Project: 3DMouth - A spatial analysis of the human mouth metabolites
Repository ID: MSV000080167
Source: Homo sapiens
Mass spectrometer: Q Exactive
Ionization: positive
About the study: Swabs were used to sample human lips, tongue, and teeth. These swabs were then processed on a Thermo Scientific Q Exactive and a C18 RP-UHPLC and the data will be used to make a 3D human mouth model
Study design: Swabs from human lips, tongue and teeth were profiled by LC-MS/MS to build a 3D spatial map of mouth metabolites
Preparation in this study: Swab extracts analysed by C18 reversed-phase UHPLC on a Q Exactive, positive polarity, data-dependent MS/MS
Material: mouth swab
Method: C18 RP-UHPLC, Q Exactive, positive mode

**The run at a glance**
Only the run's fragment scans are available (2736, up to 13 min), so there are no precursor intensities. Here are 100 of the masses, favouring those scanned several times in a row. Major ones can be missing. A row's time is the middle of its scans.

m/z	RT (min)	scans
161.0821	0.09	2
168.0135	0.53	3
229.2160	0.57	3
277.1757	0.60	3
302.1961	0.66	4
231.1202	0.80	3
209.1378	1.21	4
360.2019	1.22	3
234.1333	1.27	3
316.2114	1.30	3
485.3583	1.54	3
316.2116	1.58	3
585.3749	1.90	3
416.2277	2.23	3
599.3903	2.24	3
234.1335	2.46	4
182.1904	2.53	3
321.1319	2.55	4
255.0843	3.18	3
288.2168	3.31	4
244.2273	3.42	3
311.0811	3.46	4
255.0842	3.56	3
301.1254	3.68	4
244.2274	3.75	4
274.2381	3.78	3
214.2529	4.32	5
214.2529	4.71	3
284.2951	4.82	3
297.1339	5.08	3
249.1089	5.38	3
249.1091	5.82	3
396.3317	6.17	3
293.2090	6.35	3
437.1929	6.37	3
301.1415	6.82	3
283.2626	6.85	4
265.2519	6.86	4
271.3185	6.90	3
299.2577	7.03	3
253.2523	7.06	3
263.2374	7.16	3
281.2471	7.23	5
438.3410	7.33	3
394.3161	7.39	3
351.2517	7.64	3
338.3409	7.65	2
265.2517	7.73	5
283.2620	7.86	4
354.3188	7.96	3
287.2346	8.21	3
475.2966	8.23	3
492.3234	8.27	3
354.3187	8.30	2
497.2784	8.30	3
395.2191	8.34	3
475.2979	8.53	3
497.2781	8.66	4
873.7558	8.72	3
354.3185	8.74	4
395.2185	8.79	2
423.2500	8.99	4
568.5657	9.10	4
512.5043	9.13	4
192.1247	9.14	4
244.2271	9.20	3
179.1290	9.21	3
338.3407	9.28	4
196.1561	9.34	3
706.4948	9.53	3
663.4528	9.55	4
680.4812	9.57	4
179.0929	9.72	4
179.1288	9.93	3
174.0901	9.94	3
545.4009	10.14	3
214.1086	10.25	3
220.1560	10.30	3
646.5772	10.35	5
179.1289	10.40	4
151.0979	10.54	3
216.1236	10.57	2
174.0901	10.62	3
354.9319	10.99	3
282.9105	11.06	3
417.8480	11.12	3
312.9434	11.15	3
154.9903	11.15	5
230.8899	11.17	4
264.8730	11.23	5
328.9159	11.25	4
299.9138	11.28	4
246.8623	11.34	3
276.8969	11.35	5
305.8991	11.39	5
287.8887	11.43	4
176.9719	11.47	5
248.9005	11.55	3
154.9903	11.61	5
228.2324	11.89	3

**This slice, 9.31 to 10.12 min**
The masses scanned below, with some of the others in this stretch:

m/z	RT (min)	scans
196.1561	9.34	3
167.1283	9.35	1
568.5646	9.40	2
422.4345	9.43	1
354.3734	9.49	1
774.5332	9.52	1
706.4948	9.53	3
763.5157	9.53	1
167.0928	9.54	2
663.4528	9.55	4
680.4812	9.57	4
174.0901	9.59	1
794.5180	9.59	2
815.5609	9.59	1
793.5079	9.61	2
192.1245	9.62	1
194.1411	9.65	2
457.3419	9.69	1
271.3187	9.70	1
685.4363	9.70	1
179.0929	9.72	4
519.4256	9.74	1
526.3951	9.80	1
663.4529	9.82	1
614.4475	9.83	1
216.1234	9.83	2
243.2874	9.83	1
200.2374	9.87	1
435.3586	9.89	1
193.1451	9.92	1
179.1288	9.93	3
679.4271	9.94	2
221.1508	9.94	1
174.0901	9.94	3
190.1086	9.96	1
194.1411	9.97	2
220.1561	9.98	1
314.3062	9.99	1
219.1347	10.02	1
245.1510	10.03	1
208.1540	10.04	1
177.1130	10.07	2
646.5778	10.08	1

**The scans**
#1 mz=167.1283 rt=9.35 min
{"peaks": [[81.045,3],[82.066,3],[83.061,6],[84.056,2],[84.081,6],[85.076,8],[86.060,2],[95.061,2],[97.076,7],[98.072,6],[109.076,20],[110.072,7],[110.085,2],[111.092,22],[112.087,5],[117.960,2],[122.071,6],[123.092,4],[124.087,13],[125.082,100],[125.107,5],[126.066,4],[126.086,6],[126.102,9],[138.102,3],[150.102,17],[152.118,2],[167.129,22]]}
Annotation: C8H15N4+; most likely C8H14N4 as [M+H]+. No structure assigned. Estimated probability 0.88.
Peak formulas, by exact mass: 167.129 = C8H15N4+ (precursor) | 150.102 = C8H12N3+ | 126.102 = C6H12N3+ | 125.107 = C7H13N2+ | 125.082 = C5H9N4+ | 124.087 = C6H10N3+ | 123.092 = C7H11N2+ | 122.071 = C6H8N3+ | 112.087 = C5H10N3+ | 111.092 = C6H11N2+ | 110.072 = C5H8N3+ | 109.076 = C6H9N2+ | 98.072 = C4H8N3+ | 97.076 = C5H9N2+ | 85.076 = C4H9N2+ | 84.081 = C5H10N+ | 83.061 = C4H7N2+

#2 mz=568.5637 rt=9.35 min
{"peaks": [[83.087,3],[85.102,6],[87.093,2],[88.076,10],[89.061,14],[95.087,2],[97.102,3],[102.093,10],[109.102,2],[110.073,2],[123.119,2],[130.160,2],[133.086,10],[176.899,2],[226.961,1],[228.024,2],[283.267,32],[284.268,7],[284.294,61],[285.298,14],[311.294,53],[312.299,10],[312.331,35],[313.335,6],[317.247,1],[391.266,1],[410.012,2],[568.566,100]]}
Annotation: Ion formula C36H74NO3+; adduct and structure open. Estimated probability 0.99. Class: Fatty Acyls.
Peak formulas, by exact mass: 568.566 = C36H74NO3+ (precursor) | 311.294 = C20H39O2+ | 284.294 = C18H38NO+ | 97.102 = C7H13+ | 85.102 = C6H13+ | 83.087 = C6H11+

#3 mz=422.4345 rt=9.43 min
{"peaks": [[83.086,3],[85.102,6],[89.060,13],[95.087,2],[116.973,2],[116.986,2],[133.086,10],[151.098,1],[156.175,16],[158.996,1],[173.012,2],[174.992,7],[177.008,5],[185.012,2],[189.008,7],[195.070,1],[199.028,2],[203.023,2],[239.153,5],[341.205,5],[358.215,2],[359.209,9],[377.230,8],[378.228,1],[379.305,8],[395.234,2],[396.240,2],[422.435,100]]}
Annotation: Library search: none. Formula: undetermined. Small ions: 156.175 C10H22N+, 95.087 C7H11+, 89.060 C4H9O2+, 85.102 C6H13+, 83.086 C6H11+.

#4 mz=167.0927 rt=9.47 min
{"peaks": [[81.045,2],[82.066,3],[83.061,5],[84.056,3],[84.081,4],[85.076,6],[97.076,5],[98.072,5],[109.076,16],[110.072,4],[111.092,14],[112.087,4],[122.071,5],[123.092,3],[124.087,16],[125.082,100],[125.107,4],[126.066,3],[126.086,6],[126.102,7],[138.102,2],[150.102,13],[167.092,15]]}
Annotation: C7H11N4O+; most likely C7H10N4O as [M+H]+. No structure assigned. Estimated probability 0.92. Class: Organonitrogen compounds.
Peak formulas, by exact mass: 167.092 = C7H11N4O+ (precursor) | 125.082 = C5H9N4+ | 124.087 = C6H10N3+ | 122.071 = C6H8N3+ | 111.092 = C6H11N2+ | 110.072 = C5H8N3+ | 109.076 = C6H9N2+ | 98.072 = C4H8N3+ | 97.076 = C5H9N2+ | 85.076 = C4H9N2+ | 83.061 = C4H7N2+
Candidates for C7H10N4O [M+H]+, with the chance of each: CC(=O)Nc1nc(C)nc(C)n1 (in silico) (6%) | CC(=O)Nc1nnc(C)c(C)n1 (in silico) (5%) | N-[6-(methylamino)pyrimidin-4-yl]acetamide, CNc1cc(NC(C)=O)ncn1 (4%) | not listed (85%)

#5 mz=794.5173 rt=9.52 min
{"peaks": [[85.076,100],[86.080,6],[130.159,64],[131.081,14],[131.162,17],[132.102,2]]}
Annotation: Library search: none. Formula: undetermined. Small ions: 130.159 C8H20N+, 85.076 C4H9N2+.

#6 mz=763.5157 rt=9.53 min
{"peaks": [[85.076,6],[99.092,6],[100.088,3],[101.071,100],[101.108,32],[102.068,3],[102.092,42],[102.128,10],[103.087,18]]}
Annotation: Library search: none. Formula: undetermined. Small ions: 103.087 C4H11N2O+, 102.128 C6H16N+, 101.108 C5H13N2+, 101.071 C4H9N2O+, 99.092 C5H11N2+, 85.076 C4H9N2+.

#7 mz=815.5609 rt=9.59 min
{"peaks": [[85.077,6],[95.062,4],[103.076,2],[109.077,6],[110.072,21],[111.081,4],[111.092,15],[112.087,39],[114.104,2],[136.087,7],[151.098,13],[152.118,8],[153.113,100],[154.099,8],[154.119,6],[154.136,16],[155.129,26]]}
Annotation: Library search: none. Formula: undetermined. Small ions: 109.077 C6H9N2+, 85.077 C4H9N2+.

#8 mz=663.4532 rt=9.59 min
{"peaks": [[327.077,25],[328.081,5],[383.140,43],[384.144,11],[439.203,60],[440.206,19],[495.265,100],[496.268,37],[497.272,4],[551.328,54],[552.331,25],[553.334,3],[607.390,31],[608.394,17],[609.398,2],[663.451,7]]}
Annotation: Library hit: Tris(2,4-di-tert-butylphenyl)phosphate; C42H63O4P; [M+H]+; CC(C)(C)c1ccc(OP(=O)(Oc2ccc(C(C)(C)C)cc2C(C)(C)C)Oc2ccc(C(C)(C)C)cc2C(C)(C)C)c(C(C)(C)C)c1. Isomers are not excluded. Belongs to Organic phosphoric acids and derivatives.
Peak formulas, by exact mass: 663.451 = C42H64O4P+ (precursor) | 607.390 = C38H56O4P+ | 551.328 = C34H48O4P+ | 495.265 = C30H40O4P+ | 439.203 = C26H32O4P+ | 383.140 = C22H24O4P+ | 327.077 = C18H16O4P+

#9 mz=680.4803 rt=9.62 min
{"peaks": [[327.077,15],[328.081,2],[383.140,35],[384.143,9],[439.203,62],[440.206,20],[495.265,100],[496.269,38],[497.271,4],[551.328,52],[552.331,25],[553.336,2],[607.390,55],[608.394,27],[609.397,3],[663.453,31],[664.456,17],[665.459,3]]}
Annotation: Appears at about the same time as scan 8, and the two masses fit one molecule, C42H63O4P, as [M+H]+ there and [M+NH4]+ here. That would make the ion C42H67NO4P+.
Peak formulas, by exact mass: 664.456 = C41H63NO4P+ | 663.453 = C42H64O4P+ | 607.390 = C38H56O4P+ | 551.328 = C34H48O4P+ | 495.265 = C30H40O4P+ | 439.203 = C26H32O4P+ | 383.140 = C22H24O4P+ | 327.077 = C18H16O4P+

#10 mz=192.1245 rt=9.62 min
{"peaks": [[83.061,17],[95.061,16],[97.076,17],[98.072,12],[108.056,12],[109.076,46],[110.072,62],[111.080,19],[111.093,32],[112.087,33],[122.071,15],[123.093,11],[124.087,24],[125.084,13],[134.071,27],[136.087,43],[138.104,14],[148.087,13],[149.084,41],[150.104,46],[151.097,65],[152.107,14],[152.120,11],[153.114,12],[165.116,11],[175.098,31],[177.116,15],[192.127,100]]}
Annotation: Ion formula C9H14N5+; adduct and structure open. Estimated probability 0.96.
Peak formulas, by exact mass: 192.127 = C9H14N5+ (precursor) | 175.098 = C9H11N4+ | 165.116 = C8H13N4+ | 153.114 = C7H13N4+ | 152.120 = C8H14N3+ | 151.097 = C7H11N4+ | 150.104 = C8H12N3+ | 149.084 = C7H9N4+ | 148.087 = C8H10N3+ | 138.104 = C7H12N3+ | 136.087 = C7H10N3+ | 134.071 = C7H8N3+ | 125.084 = C5H9N4+ | 124.087 = C6H10N3+ | 123.093 = C7H11N2+ | 122.071 = C6H8N3+ | 112.087 = C5H10N3+ | 111.093 = C6H11N2+ | 110.072 = C5H8N3+ | 109.076 = C6H9N2+ | 108.056 = C5H6N3+ | 98.072 = C4H8N3+ | 97.076 = C5H9N2+ | 95.061 = C5H7N2+ | 83.061 = C4H7N2+

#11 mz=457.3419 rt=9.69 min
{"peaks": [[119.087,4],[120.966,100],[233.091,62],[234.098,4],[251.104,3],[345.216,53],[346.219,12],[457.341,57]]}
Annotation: Level 2: Tris(2-ethylhexyl)phosphate | C24H51O4P | [M+Na]+ | CCCCC(CC)COP(=O)(OCC(CC)CCCC)OCC(CC)CCCC Stereochemistry is not determined.
Peak formulas, by exact mass: 457.341 = C24H51NaO4P+ (precursor) | 345.216 = C16H35NaO4P+ | 233.091 = C8H19NaO4P+

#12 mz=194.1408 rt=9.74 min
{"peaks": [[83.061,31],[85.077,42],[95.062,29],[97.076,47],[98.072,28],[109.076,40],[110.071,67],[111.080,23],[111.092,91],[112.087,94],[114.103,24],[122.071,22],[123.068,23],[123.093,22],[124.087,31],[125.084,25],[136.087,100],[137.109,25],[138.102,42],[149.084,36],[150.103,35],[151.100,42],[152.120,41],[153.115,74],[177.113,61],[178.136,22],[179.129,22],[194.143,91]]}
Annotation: Ion formula C9H16N5+; adduct and structure open. Estimated probability 1.00.
Peak formulas, by exact mass: 194.143 = C9H16N5+ (precursor) | 153.115 = C7H13N4+ | 152.120 = C8H14N3+ | 151.100 = C7H11N4+ | 150.103 = C8H12N3+ | 149.084 = C7H9N4+ | 138.102 = C7H12N3+ | 137.109 = C8H13N2+ | 136.087 = C7H10N3+ | 125.084 = C5H9N4+ | 124.087 = C6H10N3+ | 123.093 = C7H11N2+ | 123.068 = C5H7N4+ | 122.071 = C6H8N3+ | 114.103 = C5H12N3+ | 112.087 = C5H10N3+ | 111.092 = C6H11N2+ | 110.071 = C5H8N3+ | 109.076 = C6H9N2+ | 98.072 = C4H8N3+ | 97.076 = C5H9N2+ | 95.062 = C5H7N2+ | 85.077 = C4H9N2+ | 83.061 = C4H7N2+

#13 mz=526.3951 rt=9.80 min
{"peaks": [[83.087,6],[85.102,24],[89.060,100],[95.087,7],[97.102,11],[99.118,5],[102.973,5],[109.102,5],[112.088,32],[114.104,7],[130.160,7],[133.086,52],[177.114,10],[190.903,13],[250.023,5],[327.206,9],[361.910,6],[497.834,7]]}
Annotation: Tentative composition C26H56NO9+. Estimated probability 0.66.
Peak formulas, by exact mass: 177.114 = C8H17O4+ | 133.086 = C6H13O3+ | 109.102 = C8H13+ | 99.118 = C7H15+ | 97.102 = C7H13+ | 95.087 = C7H11+ | 89.060 = C4H9O2+ | 85.102 = C6H13+ | 83.087 = C6H11+
Candidates, with the chance of each: CCCCCCCCCCCC(=O)OCCOCCOCCOCCOCCOCCOCCO as [M+NH4]+ (23%) | CCCCCCCCOCCOCCOCCOCCOCCOCCOCCOCCOCCN as [M+H]+ (4%) | not listed (73%)

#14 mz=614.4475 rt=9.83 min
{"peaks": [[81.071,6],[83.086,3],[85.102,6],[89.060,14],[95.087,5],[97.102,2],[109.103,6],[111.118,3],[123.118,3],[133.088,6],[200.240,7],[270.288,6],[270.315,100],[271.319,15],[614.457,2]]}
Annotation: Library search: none. Formula candidates: C30H64NO11+ 0.15. Small ions: 109.103 C8H13+, 89.060 C4H9O2+, 85.102 C6H13+, 81.071 C6H9+.

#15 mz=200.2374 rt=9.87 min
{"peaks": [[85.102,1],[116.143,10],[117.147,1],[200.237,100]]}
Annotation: Ion formula C13H30N+; adduct and structure open. Estimated probability 1.00. Class: Organonitrogen compounds.
Peak formulas, by exact mass: 200.237 = C13H30N+ (precursor) | 116.143 = C7H18N+ | 85.102 = C6H13+

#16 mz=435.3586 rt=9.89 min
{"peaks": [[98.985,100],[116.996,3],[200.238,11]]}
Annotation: Tentatively Tris(2-ethylhexyl)phosphate, CCCCC(CC)COP(=O)(OCC(CC)CCCC)OCC(CC)CCCC (C24H51O4P, [M+H]+). Estimated probability 0.65. Class: Organic phosphoric acids and derivatives.
Peak formulas, by exact mass: 98.985 = H4O4P+
Candidates for C24H51O4P [M+H]+, with the chance of each: Tris(2-ethylhexyl)phosphate, CCCCC(CC)COP(=O)(OCC(CC)CCCC)OCC(CC)CCCC (65%) | not listed (35%)

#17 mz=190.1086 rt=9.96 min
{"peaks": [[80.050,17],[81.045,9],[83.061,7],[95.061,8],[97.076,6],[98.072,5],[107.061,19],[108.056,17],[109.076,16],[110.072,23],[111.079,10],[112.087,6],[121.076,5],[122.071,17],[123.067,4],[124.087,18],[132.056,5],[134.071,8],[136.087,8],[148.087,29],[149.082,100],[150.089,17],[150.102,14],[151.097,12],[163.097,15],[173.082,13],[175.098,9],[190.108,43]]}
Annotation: Ion formula C9H12N5+; adduct and structure open. Estimated probability 0.97.
Peak formulas, by exact mass: 190.108 = C9H12N5+ (precursor) | 173.082 = C9H9N4+ | 163.097 = C8H11N4+ | 151.097 = C7H11N4+ | 150.102 = C8H12N3+ | 149.082 = C7H9N4+ | 148.087 = C8H10N3+ | 136.087 = C7H10N3+ | 134.071 = C7H8N3+ | 132.056 = C7H6N3+ | 124.087 = C6H10N3+ | 123.067 = C5H7N4+ | 122.071 = C6H8N3+ | 121.076 = C7H9N2+ | 112.087 = C5H10N3+ | 110.072 = C5H8N3+ | 109.076 = C6H9N2+ | 108.056 = C5H6N3+ | 107.061 = C6H7N2+ | 98.072 = C4H8N3+ | 97.076 = C5H9N2+ | 95.061 = C5H7N2+ | 83.061 = C4H7N2+ | 81.045 = C4H5N2+ | 80.050 = C5H6N+

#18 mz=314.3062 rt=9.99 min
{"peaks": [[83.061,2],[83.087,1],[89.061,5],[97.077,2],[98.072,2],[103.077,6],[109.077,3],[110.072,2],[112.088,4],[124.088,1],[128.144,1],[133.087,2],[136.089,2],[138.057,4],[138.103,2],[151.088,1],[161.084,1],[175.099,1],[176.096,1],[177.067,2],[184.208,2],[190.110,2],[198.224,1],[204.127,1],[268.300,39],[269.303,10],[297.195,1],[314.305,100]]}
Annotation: C19H40NO2+; most likely C19H39NO2 as [M+H]+. No structure assigned. Estimated probability 0.92.
Peak formulas, by exact mass: 314.305 = C19H40NO2+ (precursor) | 268.300 = C18H38N+ | 184.208 = C12H26N+ | 103.077 = C5H11O2+
Candidates for C19H39NO2 [M+H]+, with the chance of each: CCCCCCCCCCCCCNC(C(=O)O)C(C)CC (13%) | CCCCCCCCCCCCNC(CCCCC)C(=O)O (in silico) (4%) | CCCCCCCCCCCC(NCCCCCC)C(=O)O (in silico) (4%) | 2-(heptadecylamino)acetic acid, CCCCCCCCCCCCCCCCCNCC(=O)O (3%) | not listed (76%)

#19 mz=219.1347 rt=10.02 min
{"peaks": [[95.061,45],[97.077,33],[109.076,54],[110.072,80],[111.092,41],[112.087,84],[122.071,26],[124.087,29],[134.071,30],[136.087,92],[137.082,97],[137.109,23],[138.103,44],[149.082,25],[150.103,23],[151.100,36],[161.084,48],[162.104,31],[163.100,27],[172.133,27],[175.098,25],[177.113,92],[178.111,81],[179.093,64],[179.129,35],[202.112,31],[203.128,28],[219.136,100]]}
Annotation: Ion formula C10H15N6+; adduct and structure open. Estimated probability 0.97.
Peak formulas, by exact mass: 219.136 = C10H15N6+ (precursor) | 179.129 = C9H15N4+ | 178.111 = C8H12N5+ | 175.098 = C9H11N4+ | 163.100 = C8H11N4+ | 162.104 = C9H12N3+ | 161.084 = C8H9N4+ | 151.100 = C7H11N4+ | 150.103 = C8H12N3+ | 149.082 = C7H9N4+ | 138.103 = C7H12N3+ | 137.109 = C8H13N2+ | 137.082 = C6H9N4+ | 136.087 = C7H10N3+ | 134.071 = C7H8N3+ | 124.087 = C6H10N3+ | 122.071 = C6H8N3+ | 112.087 = C5H10N3+ | 111.092 = C6H11N2+ | 110.072 = C5H8N3+ | 109.076 = C6H9N2+ | 97.077 = C5H9N2+ | 95.061 = C5H7N2+

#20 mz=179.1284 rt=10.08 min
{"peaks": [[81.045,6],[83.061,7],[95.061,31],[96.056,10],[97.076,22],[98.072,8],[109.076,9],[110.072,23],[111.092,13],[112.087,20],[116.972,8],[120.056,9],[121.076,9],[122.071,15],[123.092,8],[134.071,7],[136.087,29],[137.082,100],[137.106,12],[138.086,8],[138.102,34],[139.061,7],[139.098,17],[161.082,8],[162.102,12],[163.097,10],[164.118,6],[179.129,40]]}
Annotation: Ion formula C9H15N4+; adduct and structure open. This scan alone may not settle the call. Estimated probability 0.96.
Peak formulas, by exact mass: 179.129 = C9H15N4+ (precursor) | 163.097 = C8H11N4+ | 162.102 = C9H12N3+ | 139.098 = C6H11N4+ | 138.102 = C7H12N3+ | 137.106 = C8H13N2+ | 137.082 = C6H9N4+ | 136.087 = C7H10N3+ | 134.071 = C7H8N3+ | 123.092 = C7H11N2+ | 122.071 = C6H8N3+ | 121.076 = C7H9N2+ | 120.056 = C6H6N3+ | 112.087 = C5H10N3+ | 111.092 = C6H11N2+ | 110.072 = C5H8N3+ | 109.076 = C6H9N2+ | 98.072 = C4H8N3+ | 97.076 = C5H9N2+ | 96.056 = C4H6N3+ | 95.061 = C5H7N2+ | 83.061 = C4H7N2+ | 81.045 = C4H5N2+

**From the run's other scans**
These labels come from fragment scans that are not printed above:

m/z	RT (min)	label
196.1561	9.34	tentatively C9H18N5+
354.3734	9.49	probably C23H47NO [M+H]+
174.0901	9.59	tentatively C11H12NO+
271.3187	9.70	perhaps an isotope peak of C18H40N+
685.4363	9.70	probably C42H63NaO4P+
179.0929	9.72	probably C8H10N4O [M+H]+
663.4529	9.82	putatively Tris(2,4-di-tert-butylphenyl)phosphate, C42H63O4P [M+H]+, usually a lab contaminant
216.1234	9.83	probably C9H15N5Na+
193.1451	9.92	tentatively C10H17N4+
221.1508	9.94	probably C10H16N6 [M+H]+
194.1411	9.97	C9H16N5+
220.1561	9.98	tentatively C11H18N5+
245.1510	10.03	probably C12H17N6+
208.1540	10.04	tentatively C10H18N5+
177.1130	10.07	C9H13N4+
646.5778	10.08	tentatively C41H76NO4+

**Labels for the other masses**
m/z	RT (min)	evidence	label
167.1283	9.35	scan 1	probably C8H14N4 [M+H]+
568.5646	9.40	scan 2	C36H74NO3+
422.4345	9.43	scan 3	not assigned
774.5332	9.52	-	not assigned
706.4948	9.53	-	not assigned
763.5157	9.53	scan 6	not assigned
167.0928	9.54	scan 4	probably C7H10N4O [M+H]+
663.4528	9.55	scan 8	putatively Tris(2,4-di-tert-butylphenyl)phosphate, C42H63O4P [M+H]+, usually a lab contaminant
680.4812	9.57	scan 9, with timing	probably [M+NH4]+ of the molecule that gives 663.4528 (putatively Tris(2,4-di-tert-butylphenyl)phosphate), usually a lab contaminant
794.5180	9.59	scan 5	not assigned
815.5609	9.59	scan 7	not assigned
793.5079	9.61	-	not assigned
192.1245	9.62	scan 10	C9H14N5+
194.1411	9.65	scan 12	C9H16N5+
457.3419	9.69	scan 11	putatively Tris(2-ethylhexyl)phosphate, C24H51O4P [M+Na]+, usually a lab contaminant
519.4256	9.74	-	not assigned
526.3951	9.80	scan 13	tentatively C26H56NO9+
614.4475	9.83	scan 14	not assigned
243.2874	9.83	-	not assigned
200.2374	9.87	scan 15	C13H30N+
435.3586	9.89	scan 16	tentatively Tris(2-ethylhexyl)phosphate, C24H51O4P [M+H]+, usually a lab contaminant
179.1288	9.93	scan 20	probably C9H15N4+
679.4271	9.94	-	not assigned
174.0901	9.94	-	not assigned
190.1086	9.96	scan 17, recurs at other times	C9H12N5+ (perhaps background, or a peak's tail)
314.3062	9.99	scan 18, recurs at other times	probably C19H39NO2 [M+H]+ (perhaps background, or a peak's tail)
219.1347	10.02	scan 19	C10H15N6+

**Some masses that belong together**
- At 9.55 min, 2 masses probably come from one molecule, putatively Tris(2,4-di-tert-butylphenyl)phosphate (C42H63O4P), usually a lab contaminant: 663.4528 [M+H]+ and 680.4812 [M+NH4]+.